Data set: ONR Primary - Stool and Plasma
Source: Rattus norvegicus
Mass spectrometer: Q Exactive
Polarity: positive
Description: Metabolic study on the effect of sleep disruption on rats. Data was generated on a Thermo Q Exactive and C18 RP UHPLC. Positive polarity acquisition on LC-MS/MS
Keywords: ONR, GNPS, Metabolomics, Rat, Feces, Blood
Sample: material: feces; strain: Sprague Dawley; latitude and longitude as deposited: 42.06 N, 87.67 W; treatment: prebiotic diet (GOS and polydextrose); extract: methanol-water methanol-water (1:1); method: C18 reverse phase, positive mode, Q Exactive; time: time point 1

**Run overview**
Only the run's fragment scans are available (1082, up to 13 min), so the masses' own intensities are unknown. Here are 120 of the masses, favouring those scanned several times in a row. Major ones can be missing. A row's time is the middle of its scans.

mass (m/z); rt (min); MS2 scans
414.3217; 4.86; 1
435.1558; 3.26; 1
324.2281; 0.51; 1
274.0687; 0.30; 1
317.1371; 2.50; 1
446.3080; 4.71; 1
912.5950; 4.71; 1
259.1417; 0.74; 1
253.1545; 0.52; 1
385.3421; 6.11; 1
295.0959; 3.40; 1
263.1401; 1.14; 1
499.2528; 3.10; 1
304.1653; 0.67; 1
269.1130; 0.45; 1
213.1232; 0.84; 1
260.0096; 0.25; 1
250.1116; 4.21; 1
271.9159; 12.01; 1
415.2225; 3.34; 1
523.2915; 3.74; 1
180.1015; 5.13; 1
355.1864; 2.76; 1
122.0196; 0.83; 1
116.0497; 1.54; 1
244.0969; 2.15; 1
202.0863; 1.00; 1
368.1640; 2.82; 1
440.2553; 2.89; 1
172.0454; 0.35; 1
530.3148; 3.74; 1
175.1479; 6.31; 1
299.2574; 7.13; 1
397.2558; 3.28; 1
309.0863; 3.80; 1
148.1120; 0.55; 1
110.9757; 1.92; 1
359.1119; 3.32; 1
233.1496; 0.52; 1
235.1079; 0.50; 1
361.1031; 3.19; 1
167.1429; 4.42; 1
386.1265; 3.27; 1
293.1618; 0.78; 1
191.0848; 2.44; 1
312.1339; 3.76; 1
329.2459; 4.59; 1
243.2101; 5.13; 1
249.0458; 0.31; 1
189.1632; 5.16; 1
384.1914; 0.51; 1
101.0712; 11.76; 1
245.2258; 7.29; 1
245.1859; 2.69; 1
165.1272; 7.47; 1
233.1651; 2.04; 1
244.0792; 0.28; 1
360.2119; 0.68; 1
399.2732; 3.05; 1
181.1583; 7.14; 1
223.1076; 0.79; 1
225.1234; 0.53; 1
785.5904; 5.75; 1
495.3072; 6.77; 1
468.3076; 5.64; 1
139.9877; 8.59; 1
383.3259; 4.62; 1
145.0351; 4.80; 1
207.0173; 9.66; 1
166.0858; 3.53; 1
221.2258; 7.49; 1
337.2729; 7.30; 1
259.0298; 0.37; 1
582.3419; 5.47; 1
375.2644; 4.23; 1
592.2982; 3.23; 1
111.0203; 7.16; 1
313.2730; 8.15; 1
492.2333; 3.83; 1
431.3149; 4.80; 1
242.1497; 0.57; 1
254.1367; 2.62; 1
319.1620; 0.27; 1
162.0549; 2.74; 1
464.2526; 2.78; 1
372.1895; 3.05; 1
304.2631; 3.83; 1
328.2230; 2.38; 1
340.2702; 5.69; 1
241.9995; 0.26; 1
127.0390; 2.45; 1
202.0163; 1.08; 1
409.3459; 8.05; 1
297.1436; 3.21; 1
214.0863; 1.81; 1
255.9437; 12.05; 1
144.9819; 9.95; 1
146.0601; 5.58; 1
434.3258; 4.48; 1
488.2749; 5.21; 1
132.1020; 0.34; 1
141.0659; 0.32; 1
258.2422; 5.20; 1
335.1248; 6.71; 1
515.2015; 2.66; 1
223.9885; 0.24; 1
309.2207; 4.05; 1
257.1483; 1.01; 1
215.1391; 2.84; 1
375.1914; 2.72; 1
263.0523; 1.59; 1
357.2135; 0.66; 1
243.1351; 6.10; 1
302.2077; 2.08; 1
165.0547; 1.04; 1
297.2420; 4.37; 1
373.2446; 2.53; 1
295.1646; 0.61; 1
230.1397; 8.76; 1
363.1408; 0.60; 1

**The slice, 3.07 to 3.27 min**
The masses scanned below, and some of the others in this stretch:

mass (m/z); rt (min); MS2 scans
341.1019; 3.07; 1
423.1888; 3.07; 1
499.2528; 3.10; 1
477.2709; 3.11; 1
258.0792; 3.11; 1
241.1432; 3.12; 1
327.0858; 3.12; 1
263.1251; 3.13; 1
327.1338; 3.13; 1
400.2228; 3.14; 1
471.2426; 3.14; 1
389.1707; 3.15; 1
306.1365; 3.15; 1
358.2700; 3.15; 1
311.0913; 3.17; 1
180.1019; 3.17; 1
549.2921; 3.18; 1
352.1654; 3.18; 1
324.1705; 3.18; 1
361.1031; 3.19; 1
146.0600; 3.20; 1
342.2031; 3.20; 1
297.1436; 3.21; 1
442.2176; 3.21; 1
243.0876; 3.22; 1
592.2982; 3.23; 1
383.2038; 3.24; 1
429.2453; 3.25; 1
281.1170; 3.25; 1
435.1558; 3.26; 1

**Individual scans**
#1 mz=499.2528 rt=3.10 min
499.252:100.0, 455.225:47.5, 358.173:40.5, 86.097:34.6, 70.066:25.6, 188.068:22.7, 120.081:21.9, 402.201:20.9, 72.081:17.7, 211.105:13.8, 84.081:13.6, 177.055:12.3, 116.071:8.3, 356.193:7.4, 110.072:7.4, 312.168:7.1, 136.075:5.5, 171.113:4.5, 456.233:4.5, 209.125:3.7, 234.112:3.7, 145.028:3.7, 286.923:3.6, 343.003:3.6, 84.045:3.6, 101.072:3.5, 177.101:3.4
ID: Likely formula C24H36N4O6 ([M+Na]+, ion C24H36N4NaO6+).
Annotated peaks: 499.252 = C24H36N4NaO6+ precursor; 358.173 = C17H25N3NaO4+; 312.168 = C16H23N3NaO2+; 234.112 = C13H16NO3+; 211.105 = C8H16N2NaO3+; 209.125 = C6H17N4O4+; 188.068 = C9H11NNaO2+; 177.101 = C8H14N2NaO+; 177.055 = C10H9O3+; 171.113 = C8H15N2O2+; 136.075 = C8H10NO+; 120.081 = C8H10N+; 116.071 = C5H10NO2+; 110.072 = C5H8N3+; 101.072 = C4H9N2O+; 86.097 = C5H12N+; 84.081 = C5H10N+; 84.045 = C4H6NO+; 72.081 = C4H10N+; 70.066 = C4H8N+
Ranked candidates for C24H36N4O6 [M+Na]+: 10% CCC(C)C(N)C(=O)NC(C(=O)NC(Cc1ccccc1)C(=O)N1CCCC1C(=O)O)C(C)O (in silico); 4% CCC(C)C(NC(=O)C(N)C(C)O)C(=O)NC(Cc1ccccc1)C(=O)N1CCCC1C(=O)O (in silico); 86% other

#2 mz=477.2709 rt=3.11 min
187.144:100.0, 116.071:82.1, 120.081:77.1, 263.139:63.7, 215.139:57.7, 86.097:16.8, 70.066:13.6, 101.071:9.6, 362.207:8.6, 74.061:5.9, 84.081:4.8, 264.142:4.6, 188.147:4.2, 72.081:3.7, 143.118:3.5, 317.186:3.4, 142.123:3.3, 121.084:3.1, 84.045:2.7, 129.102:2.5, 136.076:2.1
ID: Comes out with scan 1, and together they fit one molecule, C24H36N4O6, as [M+Na]+ there and [M+H]+ here. So this ion is probably C24H37N4O6+.
Annotated peaks: 362.207 = C19H28N3O4+; 263.139 = C14H19N2O3+; 215.139 = C10H19N2O3+; 187.144 = C9H19N2O2+; 120.081 = C8H10N+; 116.071 = C5H10NO2+; 101.071 = C4H9N2O+; 86.097 = C5H12N+; 84.081 = C5H10N+; 74.061 = C3H8NO+; 70.066 = C4H8N+
Ranked candidates for C24H36N4O6 [M+H]+: 19% CCC(C)C(NC(=O)C(N)C(C)O)C(=O)NC(Cc1ccccc1)C(=O)N1CCCC1C(=O)O (in silico); 3% CC(C)CC(NC(=O)C(N)C(C)O)C(=O)NC(Cc1ccccc1)C(=O)N1CCCC1C(=O)O (in silico); 78% other

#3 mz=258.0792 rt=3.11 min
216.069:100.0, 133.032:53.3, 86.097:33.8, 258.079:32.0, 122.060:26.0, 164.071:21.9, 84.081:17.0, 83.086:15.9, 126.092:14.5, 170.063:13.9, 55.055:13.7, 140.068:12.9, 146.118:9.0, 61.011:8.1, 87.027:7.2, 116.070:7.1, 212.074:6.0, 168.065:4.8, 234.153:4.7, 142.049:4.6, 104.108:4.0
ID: Formula only (level 4): C11H15NO4S, [M+H]+.
Annotated peaks: 258.079 = C11H16NO4S+ precursor; 216.069 = C9H14NO3S+ (C2H2O lost); 212.074 = C10H14NO2S+ (CH2O2 lost); 170.063 = C8H12NOS+ (C3H4O3 lost); 168.065 = C8H10NO3+ (C3H6OS lost); 164.071 = C9H10NO2+ (C2H6O2S lost); 142.049 = C6H8NO3+; 133.032 = C5H9O2S+; 126.092 = C7H12NO+; 122.060 = C7H8NO+; 116.070 = C5H10NO2+; 87.027 = C4H7S+; 86.097 = C5H12N+; 84.081 = C5H10N+; 83.086 = C6H11+; 61.011 = C2H5S+; 55.055 = C4H7+

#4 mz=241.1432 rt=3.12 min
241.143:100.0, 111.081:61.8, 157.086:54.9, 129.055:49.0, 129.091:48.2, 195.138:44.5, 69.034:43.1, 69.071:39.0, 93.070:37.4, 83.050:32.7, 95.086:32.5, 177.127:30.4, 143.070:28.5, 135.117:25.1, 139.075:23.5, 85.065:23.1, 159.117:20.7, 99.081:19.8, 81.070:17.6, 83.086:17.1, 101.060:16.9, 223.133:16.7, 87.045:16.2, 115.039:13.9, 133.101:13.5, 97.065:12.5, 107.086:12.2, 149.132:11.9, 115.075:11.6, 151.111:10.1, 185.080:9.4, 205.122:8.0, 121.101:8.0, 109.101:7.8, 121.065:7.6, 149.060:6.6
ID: Likely formula C13H20O4 ([M+H]+, ion C13H21O4+).
Annotated peaks: 241.143 = C13H21O4+ precursor; 223.133 = C13H19O3+ (H2O lost); 205.122 = C13H17O2+ (2 H2O lost); 195.138 = C12H19O2+ (CH2O2 lost); 185.080 = C9H13O4+ (C4H8 lost); 177.127 = C12H17O+ (CH2O2 + H2O lost); 159.117 = C12H15+; 157.086 = C8H13O3+ (C5H8O lost); 151.111 = C10H15O+ (C3H6O3 lost); 149.132 = C11H17+ (C2H4O4 lost); 143.070 = C7H11O3+ (C6H10O lost); 139.075 = C8H11O2+; 135.117 = C10H15+; 133.101 = C10H13+; 129.091 = C7H13O2+; 129.055 = C6H9O3+; 121.101 = C9H13+; 121.065 = C8H9O+; 115.075 = C6H11O2+; 115.039 = C5H7O3+; 111.081 = C7H11O+; 109.101 = C8H13+; 107.086 = C8H11+; 101.060 = C5H9O2+; 99.081 = C6H11O+; 97.065 = C6H9O+; 95.086 = C7H11+; 93.070 = C7H9+; 87.045 = C4H7O2+; 85.065 = C5H9O+; 83.086 = C6H11+; 83.050 = C5H7O+; 81.070 = C6H9+; 69.071 = C5H9+; 69.034 = C4H5O+

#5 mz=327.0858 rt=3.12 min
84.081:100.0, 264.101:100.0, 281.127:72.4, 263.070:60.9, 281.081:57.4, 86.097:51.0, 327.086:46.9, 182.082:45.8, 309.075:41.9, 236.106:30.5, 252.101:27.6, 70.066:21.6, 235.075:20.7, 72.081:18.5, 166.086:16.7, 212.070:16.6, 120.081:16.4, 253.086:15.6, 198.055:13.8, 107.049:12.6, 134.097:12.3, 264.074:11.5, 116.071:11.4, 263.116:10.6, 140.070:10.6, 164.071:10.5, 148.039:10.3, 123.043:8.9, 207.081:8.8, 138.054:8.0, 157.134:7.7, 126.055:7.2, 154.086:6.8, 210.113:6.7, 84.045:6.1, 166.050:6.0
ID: Likely metal adduct ion.

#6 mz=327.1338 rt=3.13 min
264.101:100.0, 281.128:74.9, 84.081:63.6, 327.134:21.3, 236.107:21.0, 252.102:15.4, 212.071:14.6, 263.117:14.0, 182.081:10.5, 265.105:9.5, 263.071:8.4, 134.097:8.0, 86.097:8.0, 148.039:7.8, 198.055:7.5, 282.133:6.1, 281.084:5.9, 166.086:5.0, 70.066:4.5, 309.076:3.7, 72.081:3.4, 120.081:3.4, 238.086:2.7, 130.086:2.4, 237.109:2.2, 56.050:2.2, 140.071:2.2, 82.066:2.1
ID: Likely formula C18H18N2O4 ([M+H]+, ion C18H19N2O4+).
Annotated peaks: 327.134 = C18H19N2O4+ precursor; 281.128 = C17H17N2O2+ (CH2O2 lost); 264.101 = C17H14NO2+ (CH5NO2 lost); 263.117 = C17H15N2O+ (CH2O2 + H2O lost); 263.071 = C17H11O3+; 252.102 = C16H14NO2+ (C2H5NO2 lost); 236.107 = C16H14NO+ (C2H5NO3 lost); 212.071 = C13H10NO2+; 198.055 = C12H8NO2+; 182.081 = C9H12NO3+; 166.086 = C9H12NO2+; 148.039 = C8H6NO2+; 134.097 = C9H12N+; 86.097 = C5H12N+; 84.081 = C5H10N+; 70.066 = C4H8N+
Ranked candidates for C18H18N2O4 [M+H]+: 18% NC(CCCCN1C(=O)c2cccc3cccc(c23)C1=O)C(=O)O (in silico); 82% other

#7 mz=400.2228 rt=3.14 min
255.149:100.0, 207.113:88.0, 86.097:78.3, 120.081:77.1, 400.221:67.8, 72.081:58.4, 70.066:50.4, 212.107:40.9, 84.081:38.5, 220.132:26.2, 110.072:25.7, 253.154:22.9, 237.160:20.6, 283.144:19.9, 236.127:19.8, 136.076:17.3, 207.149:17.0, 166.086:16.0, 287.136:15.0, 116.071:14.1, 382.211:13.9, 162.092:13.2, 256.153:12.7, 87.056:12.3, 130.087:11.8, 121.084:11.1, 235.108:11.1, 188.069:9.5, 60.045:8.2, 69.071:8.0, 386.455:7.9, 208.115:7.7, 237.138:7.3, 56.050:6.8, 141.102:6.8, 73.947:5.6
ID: Formula C22H29N3O4 ([M+H]+), rings plus double bonds: 10. No structure assigned.
Annotated peaks: 400.221 = C22H30N3O4+ precursor; 283.144 = C17H19N2O2+; 255.149 = C16H19N2O+; 253.154 = C13H21N2O3+; 237.160 = C13H21N2O2+; 235.108 = C12H15N2O3+; 212.107 = C14H14NO+; 207.149 = C12H19N2O+; 207.113 = C11H15N2O2+; 166.086 = C9H12NO2+; 162.092 = C10H12NO+; 141.102 = C7H13N2O+; 136.076 = C8H10NO+; 130.087 = C6H12NO2+; 120.081 = C8H10N+; 116.071 = C5H10NO2+; 110.072 = C5H8N3+; 87.056 = C3H7N2O+; 86.097 = C5H12N+; 84.081 = C5H10N+; 72.081 = C4H10N+; 70.066 = C4H8N+; 69.071 = C5H9+; 60.045 = C2H6NO+; 56.050 = C3H6N+

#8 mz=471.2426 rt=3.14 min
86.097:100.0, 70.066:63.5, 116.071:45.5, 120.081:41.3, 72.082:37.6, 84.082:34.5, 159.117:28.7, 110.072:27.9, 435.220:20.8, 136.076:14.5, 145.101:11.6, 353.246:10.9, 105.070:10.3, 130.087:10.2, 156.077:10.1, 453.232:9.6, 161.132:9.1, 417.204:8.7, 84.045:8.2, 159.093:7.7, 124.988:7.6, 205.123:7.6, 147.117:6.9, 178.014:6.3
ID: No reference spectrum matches. Formula: undetermined. Fragments with one fitting formula: 159.117 C12H15+, 159.093 C10H11N2+, 156.077 C6H10N3O2+, 147.117 C11H15+, 145.101 C11H13+, 136.076 C8H10NO+, 130.087 C6H12NO2+, 120.081 C8H10N+, 116.071 C5H10NO2+, 110.072 C5H8N3+, 105.070 C8H9+, 86.097 C5H12N+, 84.082 C5H10N+, 84.045 C4H6NO+, 72.082 C4H10N+, 70.066 C4H8N+.

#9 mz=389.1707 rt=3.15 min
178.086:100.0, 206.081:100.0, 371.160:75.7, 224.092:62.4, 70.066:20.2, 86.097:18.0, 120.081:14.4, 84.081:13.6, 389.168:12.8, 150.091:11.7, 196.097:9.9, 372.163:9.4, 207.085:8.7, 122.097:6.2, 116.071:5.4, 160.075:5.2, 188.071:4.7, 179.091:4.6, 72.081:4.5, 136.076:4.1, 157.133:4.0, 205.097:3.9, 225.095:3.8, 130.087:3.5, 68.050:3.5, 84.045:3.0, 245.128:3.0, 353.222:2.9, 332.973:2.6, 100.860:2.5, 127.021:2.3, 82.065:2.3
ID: The ion is C20H25N2O6+. Class: Carboxylic acids and derivatives.
Annotated peaks: 389.168 = C20H25N2O6+ precursor; 371.160 = C20H23N2O5+ (H2O lost); 224.092 = C11H14NO4+; 206.081 = C11H12NO3+; 196.097 = C10H14NO3+; 188.071 = C11H10NO2+; 178.086 = C10H12NO2+; 160.075 = C10H10NO+; 157.133 = C8H17N2O+; 150.091 = C9H12NO+; 136.076 = C8H10NO+; 122.097 = C8H12N+; 120.081 = C8H10N+; 116.071 = C5H10NO2+; 86.097 = C5H12N+; 84.081 = C5H10N+; 72.081 = C4H10N+; 70.066 = C4H8N+

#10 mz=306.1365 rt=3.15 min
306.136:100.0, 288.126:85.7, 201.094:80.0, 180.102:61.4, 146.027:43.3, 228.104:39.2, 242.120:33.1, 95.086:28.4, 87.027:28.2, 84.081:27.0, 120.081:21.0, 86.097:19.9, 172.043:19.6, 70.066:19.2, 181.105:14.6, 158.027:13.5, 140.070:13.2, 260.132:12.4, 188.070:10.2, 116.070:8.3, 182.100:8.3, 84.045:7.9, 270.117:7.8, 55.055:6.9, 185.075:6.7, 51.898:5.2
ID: Likely formula C13H23NO5S ([M+H]+, ion C13H24NO5S+). Class: Carboxylic acids and derivatives.
Annotated peaks: 306.136 = C13H24NO5S+ precursor; 288.126 = C13H22NO4S+ (H2O lost); 270.117 = C13H20NO3S+ (2 H2O lost); 260.132 = C12H22NO3S+ (CH2O2 lost); 201.094 = C10H17O2S+; 182.100 = C10H16NS+; 180.102 = C10H14NO2+; 172.043 = C7H10NO2S+; 158.027 = C6H8NO2S+; 146.027 = C5H8NO2S+; 140.070 = C7H10NO2+; 120.081 = C8H10N+; 116.070 = C5H10NO2+; 95.086 = C7H11+; 87.027 = C4H7S+; 86.097 = C5H12N+; 84.081 = C5H10N+; 84.045 = C4H6NO+; 70.066 = C4H8N+; 55.055 = C4H7+

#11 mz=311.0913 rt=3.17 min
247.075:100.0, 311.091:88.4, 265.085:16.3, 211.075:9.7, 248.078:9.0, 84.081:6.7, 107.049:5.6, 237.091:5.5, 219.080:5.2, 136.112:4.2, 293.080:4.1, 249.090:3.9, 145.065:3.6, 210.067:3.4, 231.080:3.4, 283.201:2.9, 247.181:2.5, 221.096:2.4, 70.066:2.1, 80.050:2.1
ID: Likely formula C18H14O5 ([M+H]+, ion C18H15O5+).
Annotated peaks: 311.091 = C18H15O5+ precursor; 265.085 = C17H13O3+ (CH2O2 lost); 247.075 = C17H11O2+ (CH2O2 + H2O lost); 237.091 = C16H13O2+ (C2H2O3 lost); 219.080 = C16H11O+ (C2H4O4 lost); 211.075 = C14H11O2+; 107.049 = C7H7O+

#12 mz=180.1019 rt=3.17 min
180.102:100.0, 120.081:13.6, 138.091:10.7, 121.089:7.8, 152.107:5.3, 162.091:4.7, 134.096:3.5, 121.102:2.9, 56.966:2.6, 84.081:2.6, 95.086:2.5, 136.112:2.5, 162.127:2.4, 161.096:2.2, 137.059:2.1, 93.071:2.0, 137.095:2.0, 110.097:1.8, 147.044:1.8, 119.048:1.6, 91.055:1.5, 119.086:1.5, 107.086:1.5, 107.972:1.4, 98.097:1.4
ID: The ion is C10H14NO2+. May be an in-source fragment.
Annotated peaks: 180.102 = C10H14NO2+ precursor; 162.091 = C10H12NO+ (H2O lost); 152.107 = C9H14NO+ (CO lost); 138.091 = C8H12NO+ (C2H2O lost); 137.095 = C9H13O+ (HNCO lost); 137.059 = C8H9O2+ (C2H5N lost); 136.112 = C9H14N+ (CO2 lost); 134.096 = C9H12N+ (CH2O2 lost); 121.102 = C9H13+ (CHNO2 lost); 121.089 = C8H11N+•; 120.081 = C8H10N+ (C2H4O2 lost); 119.086 = C9H11+ (CH3NO2 lost); 119.048 = C8H7O+ (C2H7NO lost); 110.097 = C7H12N+ (C3H2O2 lost); 107.086 = C8H11+ (C2H3NO2 lost); 98.097 = C6H12N+ (C4H2O2 lost); 95.086 = C7H11+ (C3H3NO2 lost); 93.071 = C7H9+ (C3H5NO2 lost); 91.055 = C7H7+ (C3H7NO2 lost); 84.081 = C5H10N+ (C5H4O2 lost)

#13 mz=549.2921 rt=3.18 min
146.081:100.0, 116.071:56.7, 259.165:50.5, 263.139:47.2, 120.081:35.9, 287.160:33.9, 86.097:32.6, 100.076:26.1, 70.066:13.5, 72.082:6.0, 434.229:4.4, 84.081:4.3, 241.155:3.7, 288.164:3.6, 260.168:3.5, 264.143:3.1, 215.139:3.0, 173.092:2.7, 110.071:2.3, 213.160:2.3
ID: Likely formula C27H40N4O8 ([M+H]+, ion C27H41N4O8+). Class: Carboxylic acids and derivatives.
Annotated peaks: 434.229 = C22H32N3O6+; 287.160 = C13H23N2O5+; 263.139 = C14H19N2O3+; 259.165 = C12H23N2O4+; 146.081 = C6H12NO3+; 120.081 = C8H10N+; 116.071 = C5H10NO2+; 100.076 = C5H10NO+; 86.097 = C5H12N+; 84.081 = C5H10N+; 72.082 = C4H10N+; 70.066 = C4H8N+

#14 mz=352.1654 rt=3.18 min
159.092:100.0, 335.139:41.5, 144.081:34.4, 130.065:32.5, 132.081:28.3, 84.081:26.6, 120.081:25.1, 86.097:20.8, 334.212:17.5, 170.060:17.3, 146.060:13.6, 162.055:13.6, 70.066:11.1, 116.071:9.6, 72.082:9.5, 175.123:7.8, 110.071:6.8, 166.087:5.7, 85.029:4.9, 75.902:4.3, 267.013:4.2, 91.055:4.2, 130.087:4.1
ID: Level 3: C20H21N3O3 | [M+H]+ | Trp-Phe or isomer | NC(Cc1c[nH]c2ccccc12)C(=O)NC(Cc1ccccc1)C(=O)O. Belongs to Carboxylic acids and derivatives.
Annotated peaks: 335.139 = C20H19N2O3+ (NH3 lost); 170.060 = C11H8NO+; 166.087 = C9H12NO2+; 159.092 = C10H11N2+; 146.060 = C9H8NO+; 144.081 = C10H10N+; 132.081 = C9H10N+; 130.065 = C9H8N+; 120.081 = C8H10N+; 91.055 = C7H7+

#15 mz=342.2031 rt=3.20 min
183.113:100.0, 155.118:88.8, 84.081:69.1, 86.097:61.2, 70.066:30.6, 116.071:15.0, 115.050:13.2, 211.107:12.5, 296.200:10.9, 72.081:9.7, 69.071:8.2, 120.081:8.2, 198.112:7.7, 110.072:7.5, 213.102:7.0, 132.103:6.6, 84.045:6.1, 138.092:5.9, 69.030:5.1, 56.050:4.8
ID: The ion is C16H28N3O5+. Class: Carboxylic acids and derivatives.
Annotated peaks: 213.102 = C13H13N2O+; 198.112 = C10H16NO3+; 183.113 = C9H15N2O2+; 155.118 = C8H15N2O+; 138.092 = C8H12NO+; 132.103 = C6H14NO2+; 120.081 = C8H10N+; 116.071 = C5H10NO2+; 115.050 = C4H7N2O2+; 110.072 = C5H8N3+; 86.097 = C5H12N+; 84.081 = C5H10N+; 84.045 = C4H6NO+; 72.081 = C4H10N+; 70.066 = C4H8N+; 69.071 = C5H9+; 56.050 = C3H6N+

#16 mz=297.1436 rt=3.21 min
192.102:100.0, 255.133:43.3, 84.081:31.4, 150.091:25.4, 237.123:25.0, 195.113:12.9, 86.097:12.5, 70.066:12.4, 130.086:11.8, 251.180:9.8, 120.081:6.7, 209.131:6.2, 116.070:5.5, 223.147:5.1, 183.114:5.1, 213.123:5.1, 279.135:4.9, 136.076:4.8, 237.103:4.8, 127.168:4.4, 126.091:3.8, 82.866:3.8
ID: Likely formula C14H20N2O5 ([M+H]+, ion C14H21N2O5+). Class: Carboxylic acids and derivatives.
Annotated peaks: 279.135 = C14H19N2O4+ (H2O lost); 237.123 = C12H17N2O3+ (C2H4O2 lost); 213.123 = C10H17N2O3+ (C4H4O2 lost); 195.113 = C10H15N2O2+; 192.102 = C11H14NO2+; 183.114 = C9H15N2O2+; 150.091 = C9H12NO+; 136.076 = C8H10NO+; 130.086 = C6H12NO2+; 120.081 = C8H10N+; 116.070 = C5H10NO2+; 86.097 = C5H12N+; 84.081 = C5H10N+; 70.066 = C4H8N+

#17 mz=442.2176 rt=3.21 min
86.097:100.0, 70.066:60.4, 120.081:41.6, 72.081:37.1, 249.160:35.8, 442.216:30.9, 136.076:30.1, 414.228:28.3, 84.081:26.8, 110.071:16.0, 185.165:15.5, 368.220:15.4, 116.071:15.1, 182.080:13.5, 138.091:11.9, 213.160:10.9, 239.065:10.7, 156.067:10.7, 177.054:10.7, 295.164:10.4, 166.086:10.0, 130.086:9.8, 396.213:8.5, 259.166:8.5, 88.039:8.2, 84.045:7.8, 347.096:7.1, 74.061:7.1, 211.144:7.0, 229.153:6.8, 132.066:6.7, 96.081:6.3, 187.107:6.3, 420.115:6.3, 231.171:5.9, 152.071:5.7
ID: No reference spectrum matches. Ranked ion formulas (unconfirmed): C20H32N3O8+, score 0.74. Top candidate: [M+H]+ of C20H31N3O8. If C20H32N3O8+: peaks explained: 396.213 C19H30N3O6+, 259.166 C12H23N2O4+, 249.160 C14H21N2O2+, 231.171 C11H23N2O3+, 213.160 C11H21N2O2+, 211.144 C11H19N2O2+, 185.165 C10H21N2O+, 177.054 C10H9O3+, 166.086 C9H12NO2+, 156.067 C7H10NO3+, 152.071 C8H10NO2+, 138.091 C8H12NO+, 136.076 C8H10NO+, 132.066 C5H10NO3+, 130.086 C6H12NO2+, 120.081 C8H10N+, 116.071 C5H10NO2+, 110.071 C5H8N3+, 96.081 C6H10N+, 88.039 C3H6NO2+, 86.097 C5H12N+, 84.081 C5H10N+, 84.045 C4H6NO+, 74.061 C3H8NO+, 72.081 C4H10N+, 70.066 C4H8N+.

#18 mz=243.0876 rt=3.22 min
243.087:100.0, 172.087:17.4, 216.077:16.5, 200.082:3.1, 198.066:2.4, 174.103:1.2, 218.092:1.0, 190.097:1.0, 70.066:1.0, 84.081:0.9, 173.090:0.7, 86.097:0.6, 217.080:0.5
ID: lumichrome, C12H10N4O2, [M+H]+, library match (level 2). SMILES Cc1cc2nc3[nH]c(=O)[nH]c(=O)c3nc2cc1C. Compound class: Pteridines and derivatives.
Annotated peaks: 243.087 = C12H11N4O2+ precursor; 216.077 = C11H10N3O2+ (HCN lost); 200.082 = C11H10N3O+ (HNCO lost); 198.066 = C11H8N3O+ (CH3NO lost); 172.087 = C10H10N3+ (C2HNO2 lost)

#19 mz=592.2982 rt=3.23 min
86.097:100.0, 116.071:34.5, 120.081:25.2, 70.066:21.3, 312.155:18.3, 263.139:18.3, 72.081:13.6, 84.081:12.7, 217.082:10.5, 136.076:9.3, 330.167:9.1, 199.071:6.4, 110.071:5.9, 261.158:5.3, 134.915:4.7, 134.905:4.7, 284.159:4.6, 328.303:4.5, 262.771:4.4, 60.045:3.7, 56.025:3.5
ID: Likely formula C28H41N5O9 ([M+H]+, ion C28H42N5O9+). Class: Polypeptides.
Annotated peaks: 330.167 = C14H24N3O6+; 312.155 = C14H22N3O5+; 263.139 = C14H19N2O3+; 217.082 = C8H13N2O5+; 136.076 = C8H10NO+; 120.081 = C8H10N+; 116.071 = C5H10NO2+; 110.071 = C5H8N3+; 86.097 = C5H12N+; 84.081 = C5H10N+; 72.081 = C4H10N+; 70.066 = C4H8N+
Ranked candidates for C28H41N5O9 [M+H]+: 15% CCC(C)C(NC(=O)C(NC(=O)C(N)CC(=O)O)C(C)O)C(=O)NC(Cc1ccccc1)C(=O)N1CCCC1C(=O)O (in silico); 85% other

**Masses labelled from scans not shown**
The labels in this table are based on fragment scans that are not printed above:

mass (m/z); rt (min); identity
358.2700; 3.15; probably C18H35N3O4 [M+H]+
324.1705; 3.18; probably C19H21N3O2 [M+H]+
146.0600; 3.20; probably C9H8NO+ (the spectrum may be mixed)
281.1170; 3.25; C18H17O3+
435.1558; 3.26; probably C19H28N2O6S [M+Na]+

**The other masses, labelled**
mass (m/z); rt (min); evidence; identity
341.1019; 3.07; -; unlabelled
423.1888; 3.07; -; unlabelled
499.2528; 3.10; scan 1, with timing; probably [M+Na]+ of the molecule that gives 477.2709 (C24H36N4O6)
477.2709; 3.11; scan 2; probably C24H36N4O6 [M+H]+
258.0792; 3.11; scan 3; probably C11H15NO4S [M+H]+
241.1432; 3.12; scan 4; probably C13H20O4 [M+H]+
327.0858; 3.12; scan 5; probably a metal adduct ion
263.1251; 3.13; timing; probably [M+Na]+ of the molecule that gives 241.1432 (C13H20O4)
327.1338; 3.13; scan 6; probably C18H18N2O4 [M+H]+
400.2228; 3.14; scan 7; probably C22H29N3O4 [M+H]+
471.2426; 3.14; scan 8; unlabelled
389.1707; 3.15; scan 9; C20H25N2O6+
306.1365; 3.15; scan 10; probably C13H23NO5S [M+H]+
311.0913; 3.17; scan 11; probably C18H14O5 [M+H]+
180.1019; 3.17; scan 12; C10H14NO2+
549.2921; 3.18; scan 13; probably C27H40N4O8 [M+H]+
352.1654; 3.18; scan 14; tentatively Trp-Phe or an isomer, C20H21N3O3 [M+H]+
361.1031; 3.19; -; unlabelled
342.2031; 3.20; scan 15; C16H28N3O5+
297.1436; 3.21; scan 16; probably C14H20N2O5 [M+H]+
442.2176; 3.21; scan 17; unlabelled
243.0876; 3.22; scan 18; putatively lumichrome, C12H10N4O2 [M+H]+
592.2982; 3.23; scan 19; probably C28H41N5O9 [M+H]+
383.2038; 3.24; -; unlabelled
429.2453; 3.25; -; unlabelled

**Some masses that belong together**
- At 3.11 min, 2 masses probably come from one molecule, C24H36N4O6: 477.2709 [M+H]+ and 499.2528 [M+Na]+.
- At 3.12 min, 2 masses probably come from one molecule, C13H20O4: 241.1432 [M+H]+ and 263.1251 [M+Na]+.